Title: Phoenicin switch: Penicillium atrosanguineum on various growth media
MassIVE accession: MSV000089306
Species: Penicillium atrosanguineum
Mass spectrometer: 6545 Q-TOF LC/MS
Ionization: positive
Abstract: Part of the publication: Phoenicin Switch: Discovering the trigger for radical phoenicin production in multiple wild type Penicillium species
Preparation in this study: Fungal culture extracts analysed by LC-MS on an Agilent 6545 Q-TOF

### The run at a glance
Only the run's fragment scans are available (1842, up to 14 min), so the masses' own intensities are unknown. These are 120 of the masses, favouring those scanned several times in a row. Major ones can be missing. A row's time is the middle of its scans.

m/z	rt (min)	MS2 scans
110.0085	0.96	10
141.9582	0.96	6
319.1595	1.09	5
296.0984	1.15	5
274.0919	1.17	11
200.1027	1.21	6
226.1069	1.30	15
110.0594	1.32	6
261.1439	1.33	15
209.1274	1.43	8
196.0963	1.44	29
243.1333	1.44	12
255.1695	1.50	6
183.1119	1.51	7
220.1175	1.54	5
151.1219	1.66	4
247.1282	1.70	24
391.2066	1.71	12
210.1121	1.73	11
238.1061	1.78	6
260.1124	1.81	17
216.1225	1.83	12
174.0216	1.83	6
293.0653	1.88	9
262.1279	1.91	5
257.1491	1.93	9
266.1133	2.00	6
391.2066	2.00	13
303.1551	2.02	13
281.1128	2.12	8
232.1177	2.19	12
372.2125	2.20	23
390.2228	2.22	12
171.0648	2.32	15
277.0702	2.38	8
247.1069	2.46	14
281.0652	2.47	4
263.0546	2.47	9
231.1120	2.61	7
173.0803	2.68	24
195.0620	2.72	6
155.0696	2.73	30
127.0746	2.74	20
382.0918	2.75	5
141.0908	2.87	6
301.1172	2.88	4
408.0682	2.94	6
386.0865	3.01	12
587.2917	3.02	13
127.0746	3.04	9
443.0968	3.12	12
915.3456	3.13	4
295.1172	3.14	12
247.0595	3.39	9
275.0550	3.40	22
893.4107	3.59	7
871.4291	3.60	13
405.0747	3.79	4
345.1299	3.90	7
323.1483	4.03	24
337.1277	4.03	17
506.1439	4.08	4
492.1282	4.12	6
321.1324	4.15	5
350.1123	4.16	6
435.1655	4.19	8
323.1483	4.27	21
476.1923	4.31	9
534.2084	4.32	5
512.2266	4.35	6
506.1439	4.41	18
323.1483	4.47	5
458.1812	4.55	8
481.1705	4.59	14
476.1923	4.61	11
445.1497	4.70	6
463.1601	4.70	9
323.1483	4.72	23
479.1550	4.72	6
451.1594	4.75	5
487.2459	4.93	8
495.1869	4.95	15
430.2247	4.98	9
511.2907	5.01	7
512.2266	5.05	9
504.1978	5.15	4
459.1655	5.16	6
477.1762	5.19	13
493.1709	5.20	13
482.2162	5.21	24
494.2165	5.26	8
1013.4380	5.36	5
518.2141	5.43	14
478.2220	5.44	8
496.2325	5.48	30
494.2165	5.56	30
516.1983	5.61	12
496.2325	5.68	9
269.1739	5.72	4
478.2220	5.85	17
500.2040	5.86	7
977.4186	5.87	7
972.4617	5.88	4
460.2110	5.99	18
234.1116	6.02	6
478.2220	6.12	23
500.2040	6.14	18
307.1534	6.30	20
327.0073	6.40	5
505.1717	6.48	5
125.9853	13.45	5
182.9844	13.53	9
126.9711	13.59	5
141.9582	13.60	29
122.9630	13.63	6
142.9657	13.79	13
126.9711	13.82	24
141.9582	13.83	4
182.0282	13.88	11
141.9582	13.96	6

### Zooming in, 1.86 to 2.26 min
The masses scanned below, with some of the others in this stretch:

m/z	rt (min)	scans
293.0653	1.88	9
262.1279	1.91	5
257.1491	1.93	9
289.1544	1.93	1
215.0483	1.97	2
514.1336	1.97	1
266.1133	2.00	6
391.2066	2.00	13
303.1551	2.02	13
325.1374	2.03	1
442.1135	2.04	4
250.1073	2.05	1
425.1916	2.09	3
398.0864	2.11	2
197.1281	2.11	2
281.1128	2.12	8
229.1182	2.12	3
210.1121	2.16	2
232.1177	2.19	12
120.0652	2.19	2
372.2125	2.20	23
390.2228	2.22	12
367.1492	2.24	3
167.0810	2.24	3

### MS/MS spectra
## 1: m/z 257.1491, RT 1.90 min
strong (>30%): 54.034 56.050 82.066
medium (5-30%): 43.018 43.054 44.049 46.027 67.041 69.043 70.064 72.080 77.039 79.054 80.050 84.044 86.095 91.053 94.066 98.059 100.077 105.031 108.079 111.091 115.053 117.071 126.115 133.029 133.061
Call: Losses from the precursor: C6H10O4 to 111.091. Ion C12H21N2O4+, likely [M+H]+ of C12H20N2O4; structure open. Confidence 0.74.

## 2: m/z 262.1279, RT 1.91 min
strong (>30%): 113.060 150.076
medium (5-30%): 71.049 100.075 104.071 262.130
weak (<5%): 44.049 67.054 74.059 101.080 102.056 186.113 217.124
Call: Ion C11H20NO6+, likely [M+H]+ of C11H19NO6; structure open. This scan alone may not settle the call. Confidence 0.91.
Possible structures for C11H19NO6 [M+H]+ (probability):
  CC(=CC(=O)N(O)CCCC(O)C(=O)O)CCO (in silico) (0.15)
  other (0.85)

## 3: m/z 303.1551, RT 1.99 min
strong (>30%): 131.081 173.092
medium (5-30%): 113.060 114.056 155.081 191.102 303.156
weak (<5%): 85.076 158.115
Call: [M+H]+ of C13H22N2O6, probably CC(=O)NC(CCCN(O)C(=O)C=C(C)CCO)C(=O)O. Confidence 0.72.
Possible structures for C13H22N2O6 [M+H]+ (probability):
  CC(=O)NC(CCCN(O)C(=O)C=C(C)CCO)C(=O)O (0.72)
  other (0.28)

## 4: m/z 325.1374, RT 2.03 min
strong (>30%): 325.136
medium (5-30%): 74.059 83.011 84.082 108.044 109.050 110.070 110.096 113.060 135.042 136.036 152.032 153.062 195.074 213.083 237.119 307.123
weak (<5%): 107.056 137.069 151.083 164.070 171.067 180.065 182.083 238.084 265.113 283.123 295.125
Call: Elutes with scan 3, and together they fit one molecule, C13H22N2O6, as [M+H]+ there and [M+Na]+ here. The ion is then C13H22N2NaO6+.

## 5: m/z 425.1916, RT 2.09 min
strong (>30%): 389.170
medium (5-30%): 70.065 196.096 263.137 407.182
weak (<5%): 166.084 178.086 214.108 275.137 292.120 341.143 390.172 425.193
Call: Ion C20H29N2O8+, likely [M+H]+ of C20H28N2O8; structure open. Confidence 0.96.
Possible structures for C20H28N2O8 [M+H]+ (probability):
  O=C(O)C(Cc1ccccc1)NC(=O)C1CCCN1CC(=O)C(O)C(O)C(O)CO (in silico) (0.10)
  O=C(O)C(Cc1ccccc1)NC(=O)C1CCCN1CC1(O)OC(CO)C(O)C1O (in silico) (0.09)
  other (0.81)

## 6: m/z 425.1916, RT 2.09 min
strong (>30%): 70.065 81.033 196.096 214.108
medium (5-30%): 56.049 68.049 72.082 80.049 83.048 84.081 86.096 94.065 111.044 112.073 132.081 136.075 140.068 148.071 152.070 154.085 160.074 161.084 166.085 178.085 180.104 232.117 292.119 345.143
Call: Ion C20H29N2O8+, likely [M+H]+ of C20H28N2O8; structure open. Confidence 0.93. Class: Carboxylic acids and derivatives. This scan alone may not settle the call.
Possible structures for C20H28N2O8 [M+H]+ (probability):
  O=C(O)C(Cc1ccccc1)NC(=O)C1CCCN1CC(=O)C(O)C(O)C(O)CO (in silico) (0.09)
  O=C(O)C(Cc1ccccc1)NC(=O)C1CCCN1CC1(O)OC(CO)C(O)C1O (in silico) (0.08)
  other (0.83)

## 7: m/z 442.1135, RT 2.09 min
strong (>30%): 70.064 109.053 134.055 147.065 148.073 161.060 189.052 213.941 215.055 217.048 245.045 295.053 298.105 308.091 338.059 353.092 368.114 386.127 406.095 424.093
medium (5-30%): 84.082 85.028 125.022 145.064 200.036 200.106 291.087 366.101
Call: Losses from the precursor: 2 H2O to 406.095, C2H2O3 to 368.114. Ion C22H20NO9+, likely [M+H]+ of C22H19NO9; structure open. This scan alone may not settle the call. Confidence 0.72.

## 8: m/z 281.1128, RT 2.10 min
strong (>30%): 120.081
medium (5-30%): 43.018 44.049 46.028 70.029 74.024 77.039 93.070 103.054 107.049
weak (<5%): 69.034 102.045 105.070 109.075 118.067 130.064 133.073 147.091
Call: Formula C13H16N2O5, ion [M+H]+. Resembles Asp-Phe (NC(CC(=O)O)C(=O)NC(Cc1ccccc1)C(=O)O) but not peak for peak; possibly an isomer.

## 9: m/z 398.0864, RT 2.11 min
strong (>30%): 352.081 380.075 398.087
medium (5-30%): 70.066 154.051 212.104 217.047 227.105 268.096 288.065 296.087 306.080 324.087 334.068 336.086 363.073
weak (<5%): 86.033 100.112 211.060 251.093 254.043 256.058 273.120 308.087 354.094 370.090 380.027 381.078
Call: Losses from the precursor: CH2O2 to 352.081, C2H2O3 to 324.087. Tentative composition C20H16NO8+. Confidence 0.57.

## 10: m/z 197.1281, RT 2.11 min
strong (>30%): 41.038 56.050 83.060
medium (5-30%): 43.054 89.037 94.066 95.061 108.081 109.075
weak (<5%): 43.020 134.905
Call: Ion C10H17N2O2+, likely [M+H]+ of C10H16N2O2; structure open. Confidence 0.95. Class: Carboxylic acids and derivatives.

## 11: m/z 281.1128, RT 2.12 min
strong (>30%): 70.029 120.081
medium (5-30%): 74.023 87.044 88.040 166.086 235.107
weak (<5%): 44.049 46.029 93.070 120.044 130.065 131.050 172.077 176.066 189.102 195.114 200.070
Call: Formula C13H16N2O5, ion [M+H]+. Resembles Asp-Phe (NC(CC(=O)O)C(=O)NC(Cc1ccccc1)C(=O)O) but not peak for peak; possibly an isomer. Belongs to Organic acids and derivatives / Carboxylic acids and derivatives.

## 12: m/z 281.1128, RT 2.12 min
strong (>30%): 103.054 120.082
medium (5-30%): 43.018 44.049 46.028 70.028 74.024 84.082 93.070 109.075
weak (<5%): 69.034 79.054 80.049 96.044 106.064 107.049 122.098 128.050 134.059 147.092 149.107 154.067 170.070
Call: Level 3: C13H16N2O5 | [M+H]+ | Asp-Phe or isomer | NC(CC(=O)O)C(=O)NC(Cc1ccccc1)C(=O)O

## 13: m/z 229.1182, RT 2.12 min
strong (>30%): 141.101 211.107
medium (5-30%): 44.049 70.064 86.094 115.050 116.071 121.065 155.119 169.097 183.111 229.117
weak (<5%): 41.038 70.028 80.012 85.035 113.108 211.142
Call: Ion C10H17N2O4+, likely [M+H]+ of C10H16N2O4; structure open. Confidence 0.94. Class: Carboxylic acids and derivatives.
Possible structures for C10H16N2O4 [M+H]+ (probability):
  CC(C)CC1NC(=O)C(CC(=O)O)NC1=O (0.20)
  2-(5-butan-2-yl-3,6-dioxopiperazin-2-yl)acetic acid, CCC(C)C1NC(=O)C(CC(=O)O)NC1=O (in silico) (0.04)
  other (0.76)

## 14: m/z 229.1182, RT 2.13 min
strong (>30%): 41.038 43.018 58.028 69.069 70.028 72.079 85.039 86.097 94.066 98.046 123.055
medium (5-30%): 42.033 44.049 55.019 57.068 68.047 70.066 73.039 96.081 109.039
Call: Ion C10H17N2O4+, likely [M+H]+ of C10H16N2O4; structure open. Confidence 0.83.

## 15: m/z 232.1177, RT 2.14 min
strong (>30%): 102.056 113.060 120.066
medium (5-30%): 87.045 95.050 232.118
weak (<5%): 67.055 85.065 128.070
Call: Ion C10H18NO5+, likely [M+H]+ of C10H17NO5; structure open. Confidence 0.94.
Possible structures for C10H17NO5 [M+H]+ (probability):
  CC(=CC(=O)N(O)CCCC(=O)O)CCO (in silico) (0.21)
  other (0.79)

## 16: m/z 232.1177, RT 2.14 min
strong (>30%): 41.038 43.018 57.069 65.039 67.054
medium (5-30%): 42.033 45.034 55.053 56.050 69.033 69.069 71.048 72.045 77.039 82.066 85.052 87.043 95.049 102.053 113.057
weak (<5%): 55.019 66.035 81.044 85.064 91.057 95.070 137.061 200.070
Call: Ion C10H18NO5+, likely [M+H]+ of C10H17NO5; structure open. Confidence 0.96.
Possible structures for C10H17NO5 [M+H]+ (probability):
  CC(=CC(=O)N(O)CCCC(=O)O)CCO (in silico) (0.15)
  other (0.85)

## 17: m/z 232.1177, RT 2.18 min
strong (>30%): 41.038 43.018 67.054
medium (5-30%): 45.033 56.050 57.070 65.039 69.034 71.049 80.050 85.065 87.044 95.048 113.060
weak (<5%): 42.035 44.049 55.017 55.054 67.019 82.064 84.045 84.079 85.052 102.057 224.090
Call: Ion C10H18NO5+, likely [M+H]+ of C10H17NO5; structure open. Confidence 0.96.
Possible structures for C10H17NO5 [M+H]+ (probability):
  CC(=CC(=O)N(O)CCCC(=O)O)CCO (in silico) (0.15)
  other (0.85)

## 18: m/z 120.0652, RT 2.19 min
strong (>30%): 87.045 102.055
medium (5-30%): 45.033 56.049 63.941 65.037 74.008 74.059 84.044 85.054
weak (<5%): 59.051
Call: Losses from the precursor: H2O to 102.055, 2 H2O to 84.044, CH2O2 + H2O to 56.049, C2H5NO2 to 45.033. The ion is C4H10NO3+. May be an in-source fragment.

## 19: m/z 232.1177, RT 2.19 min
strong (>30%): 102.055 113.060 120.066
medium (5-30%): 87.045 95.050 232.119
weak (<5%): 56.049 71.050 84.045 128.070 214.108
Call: Ion C10H18NO5+, likely [M+H]+ of C10H17NO5; structure open. Confidence 0.94.
Possible structures for C10H17NO5 [M+H]+ (probability):
  CC(=CC(=O)N(O)CCCC(=O)O)CCO (in silico) (0.21)
  other (0.79)

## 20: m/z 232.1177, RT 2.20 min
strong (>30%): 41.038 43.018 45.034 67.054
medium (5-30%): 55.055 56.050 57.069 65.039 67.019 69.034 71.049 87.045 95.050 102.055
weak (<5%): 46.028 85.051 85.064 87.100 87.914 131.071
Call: Ion C10H18NO5+, likely [M+H]+ of C10H17NO5; structure open. Confidence 0.96.
Possible structures for C10H17NO5 [M+H]+ (probability):
  CC(=CC(=O)N(O)CCCC(=O)O)CCO (in silico) (0.15)
  other (0.85)

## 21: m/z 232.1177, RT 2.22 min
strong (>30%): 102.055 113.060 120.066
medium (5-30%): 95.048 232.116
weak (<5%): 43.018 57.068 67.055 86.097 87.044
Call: Ion C10H18NO5+, likely [M+H]+ of C10H17NO5; structure open. Confidence 0.94.
Possible structures for C10H17NO5 [M+H]+ (probability):
  CC(=CC(=O)N(O)CCCC(=O)O)CCO (in silico) (0.21)
  other (0.79)

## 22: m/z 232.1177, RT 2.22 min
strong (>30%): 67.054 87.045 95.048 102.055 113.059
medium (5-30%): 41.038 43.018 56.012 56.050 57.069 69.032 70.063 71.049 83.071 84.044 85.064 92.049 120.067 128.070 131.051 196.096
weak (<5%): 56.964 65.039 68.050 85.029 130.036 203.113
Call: Ion C10H18NO5+, likely [M+H]+ of C10H17NO5; structure open. Confidence 0.89.
Possible structures for C10H17NO5 [M+H]+ (probability):
  CC(=CC(=O)N(O)CCCC(=O)O)CCO (in silico) (0.18)
  other (0.82)

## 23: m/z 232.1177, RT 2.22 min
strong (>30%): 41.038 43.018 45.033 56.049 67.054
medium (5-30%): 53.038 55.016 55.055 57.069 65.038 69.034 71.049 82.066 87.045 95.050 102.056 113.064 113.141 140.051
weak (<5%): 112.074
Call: Ion C10H18NO5+, likely [M+H]+ of C10H17NO5; structure open. Confidence 0.95.
Possible structures for C10H17NO5 [M+H]+ (probability):
  CC(=CC(=O)N(O)CCCC(=O)O)CCO (in silico) (0.15)
  other (0.85)

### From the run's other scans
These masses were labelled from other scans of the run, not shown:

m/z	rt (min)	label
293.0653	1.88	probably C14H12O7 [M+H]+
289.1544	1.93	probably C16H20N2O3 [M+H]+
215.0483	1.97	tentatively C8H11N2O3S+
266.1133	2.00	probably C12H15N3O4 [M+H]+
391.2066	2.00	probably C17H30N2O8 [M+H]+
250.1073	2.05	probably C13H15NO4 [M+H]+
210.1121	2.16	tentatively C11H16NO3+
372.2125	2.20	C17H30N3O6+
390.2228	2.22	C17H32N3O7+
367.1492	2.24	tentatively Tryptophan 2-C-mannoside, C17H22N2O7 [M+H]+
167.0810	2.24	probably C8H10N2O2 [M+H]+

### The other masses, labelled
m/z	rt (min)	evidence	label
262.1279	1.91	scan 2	probably C11H19NO6 [M+H]+
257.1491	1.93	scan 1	probably C12H20N2O4 [M+H]+
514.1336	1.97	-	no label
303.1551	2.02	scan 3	likely CC(=O)NC(CCCN(O)C(=O)C=C(C)CCO)C(=O)O, C13H22N2O6 [M+H]+
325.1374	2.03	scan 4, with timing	probably [M+Na]+ of the molecule that gives 303.1551 (likely CC(=O)NC(CCCN(O)C(=O)C=C(C)CCO)C(=O)O)
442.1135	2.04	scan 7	probably C22H19NO9 [M+H]+
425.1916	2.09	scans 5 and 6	probably C20H28N2O8 [M+H]+
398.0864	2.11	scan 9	tentatively C20H16NO8+
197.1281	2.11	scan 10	probably C10H16N2O2 [M+H]+
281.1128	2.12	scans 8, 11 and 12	tentatively Asp-Phe or an isomer, C13H16N2O5 [M+H]+
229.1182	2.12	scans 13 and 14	probably C10H16N2O4 [M+H]+
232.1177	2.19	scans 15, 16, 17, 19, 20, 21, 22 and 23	probably C10H17NO5 [M+H]+
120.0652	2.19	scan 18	probably C4H10NO3+

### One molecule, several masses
- At 2.02 min, 2 masses probably come from one molecule, likely CC(=O)NC(CCCN(O)C(=O)C=C(C)CCO)C(=O)O (C13H22N2O6): 303.1551 [M+H]+ and 325.1374 [M+Na]+.